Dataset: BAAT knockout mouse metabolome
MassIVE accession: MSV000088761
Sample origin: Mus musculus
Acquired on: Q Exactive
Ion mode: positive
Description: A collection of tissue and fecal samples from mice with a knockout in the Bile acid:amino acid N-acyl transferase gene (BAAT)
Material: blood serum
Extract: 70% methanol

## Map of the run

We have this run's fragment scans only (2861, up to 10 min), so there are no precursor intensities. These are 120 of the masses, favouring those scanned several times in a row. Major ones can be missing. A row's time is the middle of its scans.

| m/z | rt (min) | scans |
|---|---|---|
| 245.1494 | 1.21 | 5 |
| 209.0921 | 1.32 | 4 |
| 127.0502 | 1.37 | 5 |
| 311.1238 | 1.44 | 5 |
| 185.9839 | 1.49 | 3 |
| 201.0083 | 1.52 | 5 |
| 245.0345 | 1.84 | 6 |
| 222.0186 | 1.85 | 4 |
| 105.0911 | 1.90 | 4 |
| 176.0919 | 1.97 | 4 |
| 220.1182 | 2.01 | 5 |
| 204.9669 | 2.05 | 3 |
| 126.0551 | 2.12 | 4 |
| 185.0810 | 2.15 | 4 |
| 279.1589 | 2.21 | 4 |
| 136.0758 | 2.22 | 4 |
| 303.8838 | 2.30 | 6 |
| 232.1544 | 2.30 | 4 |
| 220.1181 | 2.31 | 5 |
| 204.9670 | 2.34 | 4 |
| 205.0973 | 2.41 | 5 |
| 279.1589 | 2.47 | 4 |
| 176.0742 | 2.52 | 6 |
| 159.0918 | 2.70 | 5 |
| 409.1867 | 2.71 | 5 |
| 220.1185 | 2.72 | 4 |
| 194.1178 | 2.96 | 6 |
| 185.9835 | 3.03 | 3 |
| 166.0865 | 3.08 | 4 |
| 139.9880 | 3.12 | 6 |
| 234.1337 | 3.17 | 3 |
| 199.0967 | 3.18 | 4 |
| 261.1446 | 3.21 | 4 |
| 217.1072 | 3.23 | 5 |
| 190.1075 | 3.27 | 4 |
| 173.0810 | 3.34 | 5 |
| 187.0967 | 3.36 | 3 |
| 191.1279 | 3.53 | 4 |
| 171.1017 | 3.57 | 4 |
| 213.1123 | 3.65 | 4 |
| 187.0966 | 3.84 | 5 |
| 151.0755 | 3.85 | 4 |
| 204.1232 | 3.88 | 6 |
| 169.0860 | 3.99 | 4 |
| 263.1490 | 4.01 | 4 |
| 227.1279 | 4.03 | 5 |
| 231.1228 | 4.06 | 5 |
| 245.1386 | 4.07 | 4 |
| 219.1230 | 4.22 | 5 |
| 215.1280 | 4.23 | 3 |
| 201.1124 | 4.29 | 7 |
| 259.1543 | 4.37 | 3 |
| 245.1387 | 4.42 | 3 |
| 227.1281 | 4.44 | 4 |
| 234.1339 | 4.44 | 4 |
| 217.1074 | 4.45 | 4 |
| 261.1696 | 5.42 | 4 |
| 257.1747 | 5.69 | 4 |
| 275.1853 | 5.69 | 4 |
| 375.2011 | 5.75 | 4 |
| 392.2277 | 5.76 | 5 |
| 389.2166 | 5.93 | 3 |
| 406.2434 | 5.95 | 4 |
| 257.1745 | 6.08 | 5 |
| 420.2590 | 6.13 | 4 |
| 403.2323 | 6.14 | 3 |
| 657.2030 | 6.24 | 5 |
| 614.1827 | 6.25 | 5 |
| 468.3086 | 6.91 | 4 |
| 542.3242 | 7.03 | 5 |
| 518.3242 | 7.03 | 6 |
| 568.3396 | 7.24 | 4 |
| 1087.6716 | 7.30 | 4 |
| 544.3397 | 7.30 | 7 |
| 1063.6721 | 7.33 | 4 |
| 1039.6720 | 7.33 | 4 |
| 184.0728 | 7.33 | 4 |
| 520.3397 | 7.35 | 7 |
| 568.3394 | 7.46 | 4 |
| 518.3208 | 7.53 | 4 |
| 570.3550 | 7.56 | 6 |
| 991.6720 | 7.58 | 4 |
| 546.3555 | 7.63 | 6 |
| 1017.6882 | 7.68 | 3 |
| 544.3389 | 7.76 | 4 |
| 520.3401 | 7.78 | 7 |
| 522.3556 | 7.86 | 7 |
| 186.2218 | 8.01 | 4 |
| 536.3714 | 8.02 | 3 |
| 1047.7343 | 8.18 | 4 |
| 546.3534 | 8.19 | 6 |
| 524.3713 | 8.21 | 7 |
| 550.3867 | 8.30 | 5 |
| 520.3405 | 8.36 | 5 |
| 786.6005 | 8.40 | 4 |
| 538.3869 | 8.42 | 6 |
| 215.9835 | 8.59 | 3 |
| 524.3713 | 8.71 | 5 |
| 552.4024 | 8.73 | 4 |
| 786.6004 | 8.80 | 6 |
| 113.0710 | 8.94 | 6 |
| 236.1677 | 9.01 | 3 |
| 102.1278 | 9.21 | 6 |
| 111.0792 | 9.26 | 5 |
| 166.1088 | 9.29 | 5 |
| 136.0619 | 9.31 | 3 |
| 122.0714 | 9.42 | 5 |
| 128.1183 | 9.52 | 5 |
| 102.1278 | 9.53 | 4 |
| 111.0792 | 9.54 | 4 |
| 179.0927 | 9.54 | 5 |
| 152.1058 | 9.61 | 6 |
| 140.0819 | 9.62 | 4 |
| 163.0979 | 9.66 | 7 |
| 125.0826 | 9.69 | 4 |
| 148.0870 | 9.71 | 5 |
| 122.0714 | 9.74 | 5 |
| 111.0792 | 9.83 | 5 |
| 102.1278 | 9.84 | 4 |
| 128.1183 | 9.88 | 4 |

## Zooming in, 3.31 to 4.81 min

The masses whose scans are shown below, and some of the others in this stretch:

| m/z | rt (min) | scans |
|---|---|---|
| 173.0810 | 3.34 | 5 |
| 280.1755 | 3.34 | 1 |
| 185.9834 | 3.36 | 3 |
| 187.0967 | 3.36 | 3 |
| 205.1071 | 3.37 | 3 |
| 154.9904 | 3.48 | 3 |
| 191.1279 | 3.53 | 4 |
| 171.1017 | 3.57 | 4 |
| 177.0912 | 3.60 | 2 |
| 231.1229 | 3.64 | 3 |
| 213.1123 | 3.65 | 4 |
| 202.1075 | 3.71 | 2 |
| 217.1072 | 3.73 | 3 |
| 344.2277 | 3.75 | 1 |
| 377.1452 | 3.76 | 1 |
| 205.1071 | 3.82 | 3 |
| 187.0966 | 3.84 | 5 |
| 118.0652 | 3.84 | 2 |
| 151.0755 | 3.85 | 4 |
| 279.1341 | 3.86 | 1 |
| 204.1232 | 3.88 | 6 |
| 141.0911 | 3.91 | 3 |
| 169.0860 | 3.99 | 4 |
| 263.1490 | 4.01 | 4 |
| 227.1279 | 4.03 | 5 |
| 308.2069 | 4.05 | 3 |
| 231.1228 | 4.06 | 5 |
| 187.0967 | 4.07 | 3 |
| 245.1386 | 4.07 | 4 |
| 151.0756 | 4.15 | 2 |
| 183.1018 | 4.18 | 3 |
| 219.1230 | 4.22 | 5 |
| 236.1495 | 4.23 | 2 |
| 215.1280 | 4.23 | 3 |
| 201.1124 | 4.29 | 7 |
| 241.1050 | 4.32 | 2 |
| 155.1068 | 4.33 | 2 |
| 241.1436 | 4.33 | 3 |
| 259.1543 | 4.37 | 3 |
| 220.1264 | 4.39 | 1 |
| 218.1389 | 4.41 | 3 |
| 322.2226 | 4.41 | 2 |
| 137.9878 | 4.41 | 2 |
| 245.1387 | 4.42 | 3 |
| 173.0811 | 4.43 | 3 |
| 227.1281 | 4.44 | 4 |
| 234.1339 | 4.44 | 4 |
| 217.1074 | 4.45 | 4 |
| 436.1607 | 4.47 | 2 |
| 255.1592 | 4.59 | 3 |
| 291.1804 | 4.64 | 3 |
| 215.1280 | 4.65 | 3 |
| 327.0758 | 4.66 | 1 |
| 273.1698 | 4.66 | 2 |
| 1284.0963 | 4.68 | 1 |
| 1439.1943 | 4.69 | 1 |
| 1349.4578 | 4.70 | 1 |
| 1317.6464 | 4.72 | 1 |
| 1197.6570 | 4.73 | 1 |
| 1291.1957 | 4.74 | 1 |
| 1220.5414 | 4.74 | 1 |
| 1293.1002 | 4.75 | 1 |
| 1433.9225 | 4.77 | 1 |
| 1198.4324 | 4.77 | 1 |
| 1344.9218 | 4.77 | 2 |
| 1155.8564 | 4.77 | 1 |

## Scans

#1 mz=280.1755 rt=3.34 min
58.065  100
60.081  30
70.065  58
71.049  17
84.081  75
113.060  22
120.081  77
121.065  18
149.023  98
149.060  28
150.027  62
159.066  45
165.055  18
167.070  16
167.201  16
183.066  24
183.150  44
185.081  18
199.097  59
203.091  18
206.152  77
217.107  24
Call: Ion formula probably C12H26NO6+. This ion alone may not settle the call.

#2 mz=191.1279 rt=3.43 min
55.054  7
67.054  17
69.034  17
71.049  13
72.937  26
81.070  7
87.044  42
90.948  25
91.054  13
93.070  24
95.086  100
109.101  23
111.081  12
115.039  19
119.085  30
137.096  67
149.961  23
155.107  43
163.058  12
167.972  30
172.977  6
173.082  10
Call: Mass differences fit 2 H2O to 155.107, 3 H2O to 137.096. Assigned ions: 155.107 C9H15O2+, 137.096 C9H13O+, 119.085 C9H11+, 95.086 C7H11+, 93.070 C7H9+, 87.044 C4H7O2+. C9H19O4+; most likely C9H18O4 as [M+H]+. No structure assigned.

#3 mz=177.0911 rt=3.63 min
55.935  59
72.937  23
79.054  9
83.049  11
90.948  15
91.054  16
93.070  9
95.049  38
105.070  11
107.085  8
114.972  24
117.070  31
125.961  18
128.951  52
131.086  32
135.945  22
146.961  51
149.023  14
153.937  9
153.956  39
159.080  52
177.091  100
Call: Mass differences fit H2O to 159.080, CH2O2 to 131.086, C2H4O2 to 117.070. Composition C11H13O2+; not identified further. A better scan would help confirm this. Some main peaks are unassigned, so the spectrum may be mixed.

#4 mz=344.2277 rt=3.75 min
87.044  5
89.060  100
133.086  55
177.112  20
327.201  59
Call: Fragments: 327.201 C14H31O8+, 177.112 C8H17O4+, 133.086 C6H13O3+, 89.060 C4H9O2+. [M+NH4]+ of C14H30O8: heptaethylene glycol, OCCOCCOCCOCCOCCOCCOCCO. Class: Organooxygen compounds.
Ranked candidates for C14H30O8 [M+NH4]+: heptaethylene glycol, OCCOCCOCCOCCOCCOCCOCCO: 95%; not listed: 5%

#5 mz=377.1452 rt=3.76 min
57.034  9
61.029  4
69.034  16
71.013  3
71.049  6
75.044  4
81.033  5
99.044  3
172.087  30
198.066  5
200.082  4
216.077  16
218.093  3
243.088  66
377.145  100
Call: Peaks explained: 243.088 C12H11N4O2+, 172.087 C10H10N3+. Riboflavin, C17H20N4O6, [M+H]+, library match (level 2). SMILES Cc1cc2nc3c(=O)[nH]c(=O)nc-3n(CC(O)C(O)C(O)CO)c2cc1C. Class: Pteridines and derivatives.

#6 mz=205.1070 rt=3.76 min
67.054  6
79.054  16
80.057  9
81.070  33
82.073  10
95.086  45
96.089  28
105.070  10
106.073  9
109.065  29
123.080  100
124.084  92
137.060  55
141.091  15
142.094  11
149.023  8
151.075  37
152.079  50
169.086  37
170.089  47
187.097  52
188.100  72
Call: Assigned ions: 187.097 C9H15O4+, 169.086 C9H13O3+, 151.075 C9H11O2+, 137.060 C8H9O2+, 123.080 C8H11O+, 95.086 C7H11+. C9H17O5+; most likely C9H16O5 as [M+H]+. No structure assigned.
Ranked candidates for C9H16O5 [M+H]+: 4-hydroxynonanedioic acid, O=C(O)CCCCC(O)CCC(=O)O: 14%; 3-hydroxynonanedioic acid, O=C(O)CCCCCC(O)CC(=O)O (in silico): 3%; not listed: 83%

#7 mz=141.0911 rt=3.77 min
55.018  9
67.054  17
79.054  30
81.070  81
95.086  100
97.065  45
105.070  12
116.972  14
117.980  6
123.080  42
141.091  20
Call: Fragment formulas: 123.080 C8H11O+, 97.065 C6H9O+, 95.086 C7H11+, 81.070 C6H9+, 79.054 C6H7+, 67.054 C5H7+. Composition C8H13O2+; not identified further.

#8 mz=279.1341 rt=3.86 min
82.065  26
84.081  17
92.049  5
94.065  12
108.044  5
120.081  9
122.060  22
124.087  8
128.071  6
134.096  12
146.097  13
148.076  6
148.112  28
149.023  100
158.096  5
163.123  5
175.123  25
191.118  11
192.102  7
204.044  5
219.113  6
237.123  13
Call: Peaks explained: 149.023 C8H5O3+, 148.112 C10H14N+. Ion formula probably C14H19N2O4+.

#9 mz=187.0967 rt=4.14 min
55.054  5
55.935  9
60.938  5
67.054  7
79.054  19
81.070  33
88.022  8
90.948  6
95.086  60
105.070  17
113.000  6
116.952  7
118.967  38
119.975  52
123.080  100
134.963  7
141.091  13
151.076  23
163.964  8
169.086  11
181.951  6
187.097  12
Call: Mass differences fit H2O to 169.086, 2 H2O to 151.076, CH2O2 to 141.091, CH2O2 + H2O to 123.080. Assigned product ions: 123.080 C8H11O+, 95.086 C7H11+. C9H15O4+; most likely C9H14O4 as [M+H]+. No structure assigned.

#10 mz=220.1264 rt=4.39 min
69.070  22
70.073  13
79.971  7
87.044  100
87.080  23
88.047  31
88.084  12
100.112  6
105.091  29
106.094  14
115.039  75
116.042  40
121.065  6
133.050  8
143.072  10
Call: Mass differences fit C5H8O4 to 88.084. [M+H]+ of C10H18O5; best candidate, uncertain: neopentyl glycol glutarate, CC(C)(CO)COC(=O)CCCC(=O)O. The selected precursor is its M+1 isotope peak.

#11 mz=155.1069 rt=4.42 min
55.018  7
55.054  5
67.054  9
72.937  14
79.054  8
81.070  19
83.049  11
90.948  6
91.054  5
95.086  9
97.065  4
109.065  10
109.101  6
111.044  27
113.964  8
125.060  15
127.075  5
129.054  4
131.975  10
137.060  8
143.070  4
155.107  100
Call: Mass differences fit C2H4 to 127.075, CH2O2 to 109.101, C2H6O to 109.065, C2H4O2 to 95.086. Fragments: 125.060 C7H9O2+, 111.044 C6H7O2+, 109.065 C7H9O+, 83.049 C5H7O+, 81.070 C6H9+, 67.054 C5H7+. C9H15O2+; most likely C9H14O2 as [M+H]+. No structure assigned.

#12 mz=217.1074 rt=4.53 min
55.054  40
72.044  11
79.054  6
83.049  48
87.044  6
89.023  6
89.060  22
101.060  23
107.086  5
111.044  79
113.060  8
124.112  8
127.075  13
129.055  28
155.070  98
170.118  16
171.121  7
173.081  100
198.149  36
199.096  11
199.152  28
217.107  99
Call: Mass differences fit H2O to 199.096, C6H10O5 to 55.054. Assigned product ions: 173.081 C8H13O4+, 155.070 C8H11O3+, 111.044 C6H7O2+. [M+H]+ of C10H16O5; best candidate, uncertain: Lactone G (AA-DEG), O=C1CCCCC(=O)OCCOCCO1.
Ranked candidates for C10H16O5 [M+H]+: Lactone G (AA-DEG), O=C1CCCCC(=O)OCCOCCO1: 59%; not listed: 41%

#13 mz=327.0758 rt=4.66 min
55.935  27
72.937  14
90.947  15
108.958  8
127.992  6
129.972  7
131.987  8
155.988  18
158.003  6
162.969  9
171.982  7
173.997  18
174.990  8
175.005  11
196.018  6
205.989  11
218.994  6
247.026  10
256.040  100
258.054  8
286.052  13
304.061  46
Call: Reads as iron adduct ion (FeC13H21NO5+).

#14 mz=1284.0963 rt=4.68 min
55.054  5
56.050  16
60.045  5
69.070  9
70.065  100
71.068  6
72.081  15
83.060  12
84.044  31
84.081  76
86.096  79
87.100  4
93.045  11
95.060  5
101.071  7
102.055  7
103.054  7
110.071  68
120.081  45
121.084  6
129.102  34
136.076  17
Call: By mass alone: 120.081 C8H10N+, 110.071 C5H8N3+, 86.096 C5H12N+, 84.081 C5H10N+, 70.065 C4H8N+. Possible markers: 120.081 (phenylalanine immonium), 110.071 (histidine immonium), 86.096 (leucine or isoleucine immonium). Formula: undetermined. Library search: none.

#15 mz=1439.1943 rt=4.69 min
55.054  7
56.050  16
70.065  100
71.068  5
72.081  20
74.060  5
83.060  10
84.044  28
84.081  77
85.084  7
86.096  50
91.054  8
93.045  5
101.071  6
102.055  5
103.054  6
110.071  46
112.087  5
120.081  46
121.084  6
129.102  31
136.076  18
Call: By mass alone: 120.081 C8H10N+, 110.071 C5H8N3+, 86.096 C5H12N+, 84.081 C5H10N+, 70.065 C4H8N+. Possible markers: 120.081 (phenylalanine immonium), 110.071 (histidine immonium), 86.096 (leucine or isoleucine immonium). Formula: undetermined. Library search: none.

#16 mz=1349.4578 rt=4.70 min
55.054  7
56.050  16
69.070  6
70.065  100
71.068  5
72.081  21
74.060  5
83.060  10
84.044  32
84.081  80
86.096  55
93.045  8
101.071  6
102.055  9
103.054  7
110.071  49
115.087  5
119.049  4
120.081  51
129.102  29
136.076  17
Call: By mass alone: 120.081 C8H10N+, 110.071 C5H8N3+, 86.096 C5H12N+, 84.081 C5H10N+, 70.065 C4H8N+. Possible markers: 120.081 (phenylalanine immonium), 110.071 (histidine immonium), 86.096 (leucine or isoleucine immonium). Formula: undetermined. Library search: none.

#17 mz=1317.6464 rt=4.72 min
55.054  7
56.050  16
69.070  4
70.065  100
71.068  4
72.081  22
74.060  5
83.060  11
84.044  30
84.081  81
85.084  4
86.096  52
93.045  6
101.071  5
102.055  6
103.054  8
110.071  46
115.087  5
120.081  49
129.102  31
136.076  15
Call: By mass alone: 120.081 C8H10N+, 110.071 C5H8N3+, 86.096 C5H12N+, 84.081 C5H10N+, 70.065 C4H8N+. Possible markers: 120.081 (phenylalanine immonium), 110.071 (histidine immonium), 86.096 (leucine or isoleucine immonium). Formula: undetermined. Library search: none.

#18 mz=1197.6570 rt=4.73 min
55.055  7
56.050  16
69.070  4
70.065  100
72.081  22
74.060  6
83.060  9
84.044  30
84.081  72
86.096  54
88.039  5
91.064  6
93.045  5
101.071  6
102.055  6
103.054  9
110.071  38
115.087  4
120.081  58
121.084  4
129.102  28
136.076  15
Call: By mass alone: 120.081 C8H10N+, 110.071 C5H8N3+, 86.096 C5H12N+, 84.081 C5H10N+, 70.065 C4H8N+. Possible markers: 120.081 (phenylalanine immonium), 110.071 (histidine immonium), 86.096 (leucine or isoleucine immonium). Formula: undetermined. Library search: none.

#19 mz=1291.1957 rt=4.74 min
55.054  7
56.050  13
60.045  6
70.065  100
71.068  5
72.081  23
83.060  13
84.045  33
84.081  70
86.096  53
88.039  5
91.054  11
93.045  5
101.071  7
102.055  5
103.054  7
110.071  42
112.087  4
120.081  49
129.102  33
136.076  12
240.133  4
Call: By mass alone: 120.081 C8H10N+, 110.071 C5H8N3+, 86.096 C5H12N+, 84.081 C5H10N+, 70.065 C4H8N+. Possible markers: 120.081 (phenylalanine immonium), 110.071 (histidine immonium), 86.096 (leucine or isoleucine immonium). Formula: undetermined. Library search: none.

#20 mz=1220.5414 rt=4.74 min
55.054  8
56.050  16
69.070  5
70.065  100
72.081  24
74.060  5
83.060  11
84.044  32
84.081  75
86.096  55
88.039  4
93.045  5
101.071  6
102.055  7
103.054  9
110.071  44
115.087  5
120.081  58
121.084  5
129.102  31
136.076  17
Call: By mass alone: 120.081 C8H10N+, 110.071 C5H8N3+, 86.096 C5H12N+, 84.081 C5H10N+, 70.065 C4H8N+. Possible markers: 120.081 (phenylalanine immonium), 110.071 (histidine immonium), 86.096 (leucine or isoleucine immonium). Formula: undetermined. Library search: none.

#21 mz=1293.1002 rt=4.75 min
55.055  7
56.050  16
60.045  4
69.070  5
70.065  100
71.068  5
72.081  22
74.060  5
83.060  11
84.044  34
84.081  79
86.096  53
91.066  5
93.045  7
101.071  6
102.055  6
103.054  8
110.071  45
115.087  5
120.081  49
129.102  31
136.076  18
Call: By mass alone: 120.081 C8H10N+, 110.071 C5H8N3+, 86.096 C5H12N+, 84.081 C5H10N+, 70.065 C4H8N+. Possible markers: 120.081 (phenylalanine immonium), 110.071 (histidine immonium), 86.096 (leucine or isoleucine immonium). Formula: undetermined. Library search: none.

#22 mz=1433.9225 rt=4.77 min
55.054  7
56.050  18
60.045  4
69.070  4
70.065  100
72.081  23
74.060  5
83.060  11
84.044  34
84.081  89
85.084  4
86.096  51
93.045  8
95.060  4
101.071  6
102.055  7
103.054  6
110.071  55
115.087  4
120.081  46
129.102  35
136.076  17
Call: By mass alone: 120.081 C8H10N+, 110.071 C5H8N3+, 86.096 C5H12N+, 84.081 C5H10N+, 70.065 C4H8N+. Possible markers: 120.081 (phenylalanine immonium), 110.071 (histidine immonium), 86.096 (leucine or isoleucine immonium). Formula: undetermined. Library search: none.

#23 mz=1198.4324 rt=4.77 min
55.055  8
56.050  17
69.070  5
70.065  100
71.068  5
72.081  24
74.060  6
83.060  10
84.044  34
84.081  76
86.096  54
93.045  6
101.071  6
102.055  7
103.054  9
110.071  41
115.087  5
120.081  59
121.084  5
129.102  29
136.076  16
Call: By mass alone: 120.081 C8H10N+, 110.071 C5H8N3+, 86.096 C5H12N+, 84.081 C5H10N+, 70.065 C4H8N+. Possible markers: 120.081 (phenylalanine immonium), 110.071 (histidine immonium), 86.096 (leucine or isoleucine immonium). Formula: undetermined. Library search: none.

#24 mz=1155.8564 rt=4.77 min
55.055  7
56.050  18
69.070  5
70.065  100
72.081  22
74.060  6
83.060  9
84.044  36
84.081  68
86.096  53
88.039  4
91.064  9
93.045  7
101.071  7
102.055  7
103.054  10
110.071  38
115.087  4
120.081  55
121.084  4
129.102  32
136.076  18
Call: By mass alone: 120.081 C8H10N+, 110.071 C5H8N3+, 86.096 C5H12N+, 84.081 C5H10N+, 70.065 C4H8N+. Possible markers: 120.081 (phenylalanine immonium), 110.071 (histidine immonium), 86.096 (leucine or isoleucine immonium). Formula: undetermined. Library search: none.

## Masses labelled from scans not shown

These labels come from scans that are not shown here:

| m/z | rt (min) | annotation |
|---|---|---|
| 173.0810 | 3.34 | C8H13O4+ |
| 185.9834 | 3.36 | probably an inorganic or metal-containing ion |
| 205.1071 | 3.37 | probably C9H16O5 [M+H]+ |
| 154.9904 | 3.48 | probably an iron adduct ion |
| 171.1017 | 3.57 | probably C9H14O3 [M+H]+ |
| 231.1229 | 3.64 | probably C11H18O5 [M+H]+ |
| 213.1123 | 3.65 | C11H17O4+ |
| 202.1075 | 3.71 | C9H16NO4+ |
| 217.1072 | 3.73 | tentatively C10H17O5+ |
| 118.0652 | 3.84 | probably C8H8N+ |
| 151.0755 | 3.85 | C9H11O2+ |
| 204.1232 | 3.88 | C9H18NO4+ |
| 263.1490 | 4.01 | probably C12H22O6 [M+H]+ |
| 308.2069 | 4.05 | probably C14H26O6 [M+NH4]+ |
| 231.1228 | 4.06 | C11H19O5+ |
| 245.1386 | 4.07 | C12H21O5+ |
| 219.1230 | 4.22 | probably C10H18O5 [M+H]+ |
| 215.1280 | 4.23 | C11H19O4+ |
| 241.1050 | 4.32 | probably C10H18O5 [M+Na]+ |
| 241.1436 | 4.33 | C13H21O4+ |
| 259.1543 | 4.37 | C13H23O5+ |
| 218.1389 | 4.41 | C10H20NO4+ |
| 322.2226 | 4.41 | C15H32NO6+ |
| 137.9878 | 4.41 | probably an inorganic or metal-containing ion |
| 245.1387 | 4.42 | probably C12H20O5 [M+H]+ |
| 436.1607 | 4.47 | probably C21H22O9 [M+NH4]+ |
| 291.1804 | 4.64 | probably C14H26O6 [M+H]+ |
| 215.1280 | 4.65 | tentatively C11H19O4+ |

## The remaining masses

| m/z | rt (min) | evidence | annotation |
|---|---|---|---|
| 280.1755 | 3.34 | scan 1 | tentatively C12H26NO6+ |
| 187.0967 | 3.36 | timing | probably [M+H-H2O]+ of the molecule that gives 205.1071 (C9H16O5) |
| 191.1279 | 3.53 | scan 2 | probably C9H18O4 [M+H]+ |
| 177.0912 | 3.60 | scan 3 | probably C11H13O2+ (the spectrum may be mixed) |
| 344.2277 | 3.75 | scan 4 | heptaethylene glycol, C14H30O8 [M+NH4]+, usually a lab contaminant |
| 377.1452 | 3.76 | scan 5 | putatively Riboflavin, C17H20N4O6 [M+H]+ |
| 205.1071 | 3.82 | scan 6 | probably C9H16O5 [M+H]+ |
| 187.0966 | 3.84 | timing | probably [M+H-H2O]+ of the molecule that gives 205.1071 (C9H16O5) |
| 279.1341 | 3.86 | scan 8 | tentatively C14H19N2O4+ |
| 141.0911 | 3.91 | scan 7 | C8H13O2+ |
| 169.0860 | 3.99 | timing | probably [M+H-H2O]+ of the molecule that gives 187.0967 (C9H14O4) |
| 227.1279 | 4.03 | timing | probably [M+H-2H2O]+ of the molecule that gives 263.1490 (C12H22O6) |
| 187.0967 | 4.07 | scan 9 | probably C9H14O4 [M+H]+ |
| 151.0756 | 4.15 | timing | probably [M+H-2H2O]+ of the molecule that gives 187.0967 (C9H14O4) |
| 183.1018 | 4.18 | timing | probably [M+H-2H2O]+ of the molecule that gives 219.1230 (C10H18O5) |
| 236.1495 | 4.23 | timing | probably [M+NH4]+ of the molecule that gives 219.1230 (C10H18O5) |
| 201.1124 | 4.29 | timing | probably [M+H-H2O]+ of the molecule that gives 241.1050 (C10H18O5) |
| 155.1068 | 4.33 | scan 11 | probably C9H14O2 [M+H]+ |
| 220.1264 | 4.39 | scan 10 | perhaps an isotope peak of C10H19O5+ |
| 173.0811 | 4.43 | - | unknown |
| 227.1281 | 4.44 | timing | probably [M+H-H2O]+ of the molecule that gives 245.1387 (C12H20O5) |
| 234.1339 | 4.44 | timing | probably [M+NH4]+ of the molecule that gives 217.1074 (tentatively Lactone G (AA-DEG)), usually a lab contaminant |
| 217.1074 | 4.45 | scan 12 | tentatively Lactone G (AA-DEG), C10H16O5 [M+H]+, usually a lab contaminant |
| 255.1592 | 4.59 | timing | probably [M+H-2H2O]+ of the molecule that gives 291.1804 (C14H26O6) |
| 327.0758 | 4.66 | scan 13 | probably an iron adduct ion |
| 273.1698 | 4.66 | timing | probably [M+H-H2O]+ of the molecule that gives 291.1804 (C14H26O6) |
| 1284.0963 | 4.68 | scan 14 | unknown |
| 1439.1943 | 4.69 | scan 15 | unknown |
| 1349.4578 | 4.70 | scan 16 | unknown |
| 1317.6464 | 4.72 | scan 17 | unknown |
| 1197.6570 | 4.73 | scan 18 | unknown |
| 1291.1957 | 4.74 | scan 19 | unknown |
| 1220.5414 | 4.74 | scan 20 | unknown |
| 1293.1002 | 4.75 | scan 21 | unknown |
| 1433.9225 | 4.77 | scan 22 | unknown |
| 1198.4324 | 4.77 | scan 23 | unknown |
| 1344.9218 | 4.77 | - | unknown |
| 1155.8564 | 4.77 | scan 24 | unknown |

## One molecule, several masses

- At 3.37 min, 2 masses probably come from one molecule, C9H16O5: 205.1071 [M+H]+ and 187.0967 [M+H-H2O]+.
- At 3.82 min, 2 masses probably come from one molecule, C9H16O5: 205.1071 [M+H]+ and 187.0966 [M+H-H2O]+.
- At 4.01 min, 2 masses probably come from one molecule, C12H22O6: 263.1490 [M+H]+ and 227.1279 [M+H-2H2O]+.
- At 4.07 min, 3 masses probably come from one molecule, C9H14O4: 187.0967 [M+H]+, 169.0860 [M+H-H2O]+ and 151.0756 [M+H-2H2O]+.
- At 4.22 min, 3 masses probably come from one molecule, C10H18O5: 219.1230 [M+H]+, 236.1495 [M+NH4]+ and 183.1018 [M+H-2H2O]+.
- At 4.32 min, 2 masses probably come from one molecule, C10H18O5: 241.1050 [M+Na]+ and 201.1124 [M+H-H2O]+.
- At 4.42 min, 2 masses probably come from one molecule, C12H20O5: 245.1387 [M+H]+ and 227.1281 [M+H-H2O]+.
- At 4.45 min, 2 masses probably come from one molecule, tentatively Lactone G (AA-DEG) (C10H16O5), usually a lab contaminant: 217.1074 [M+H]+ and 234.1339 [M+NH4]+.
- At 4.64 min, 3 masses probably come from one molecule, C14H26O6: 291.1804 [M+H]+, 273.1698 [M+H-H2O]+ and 255.1592 [M+H-2H2O]+.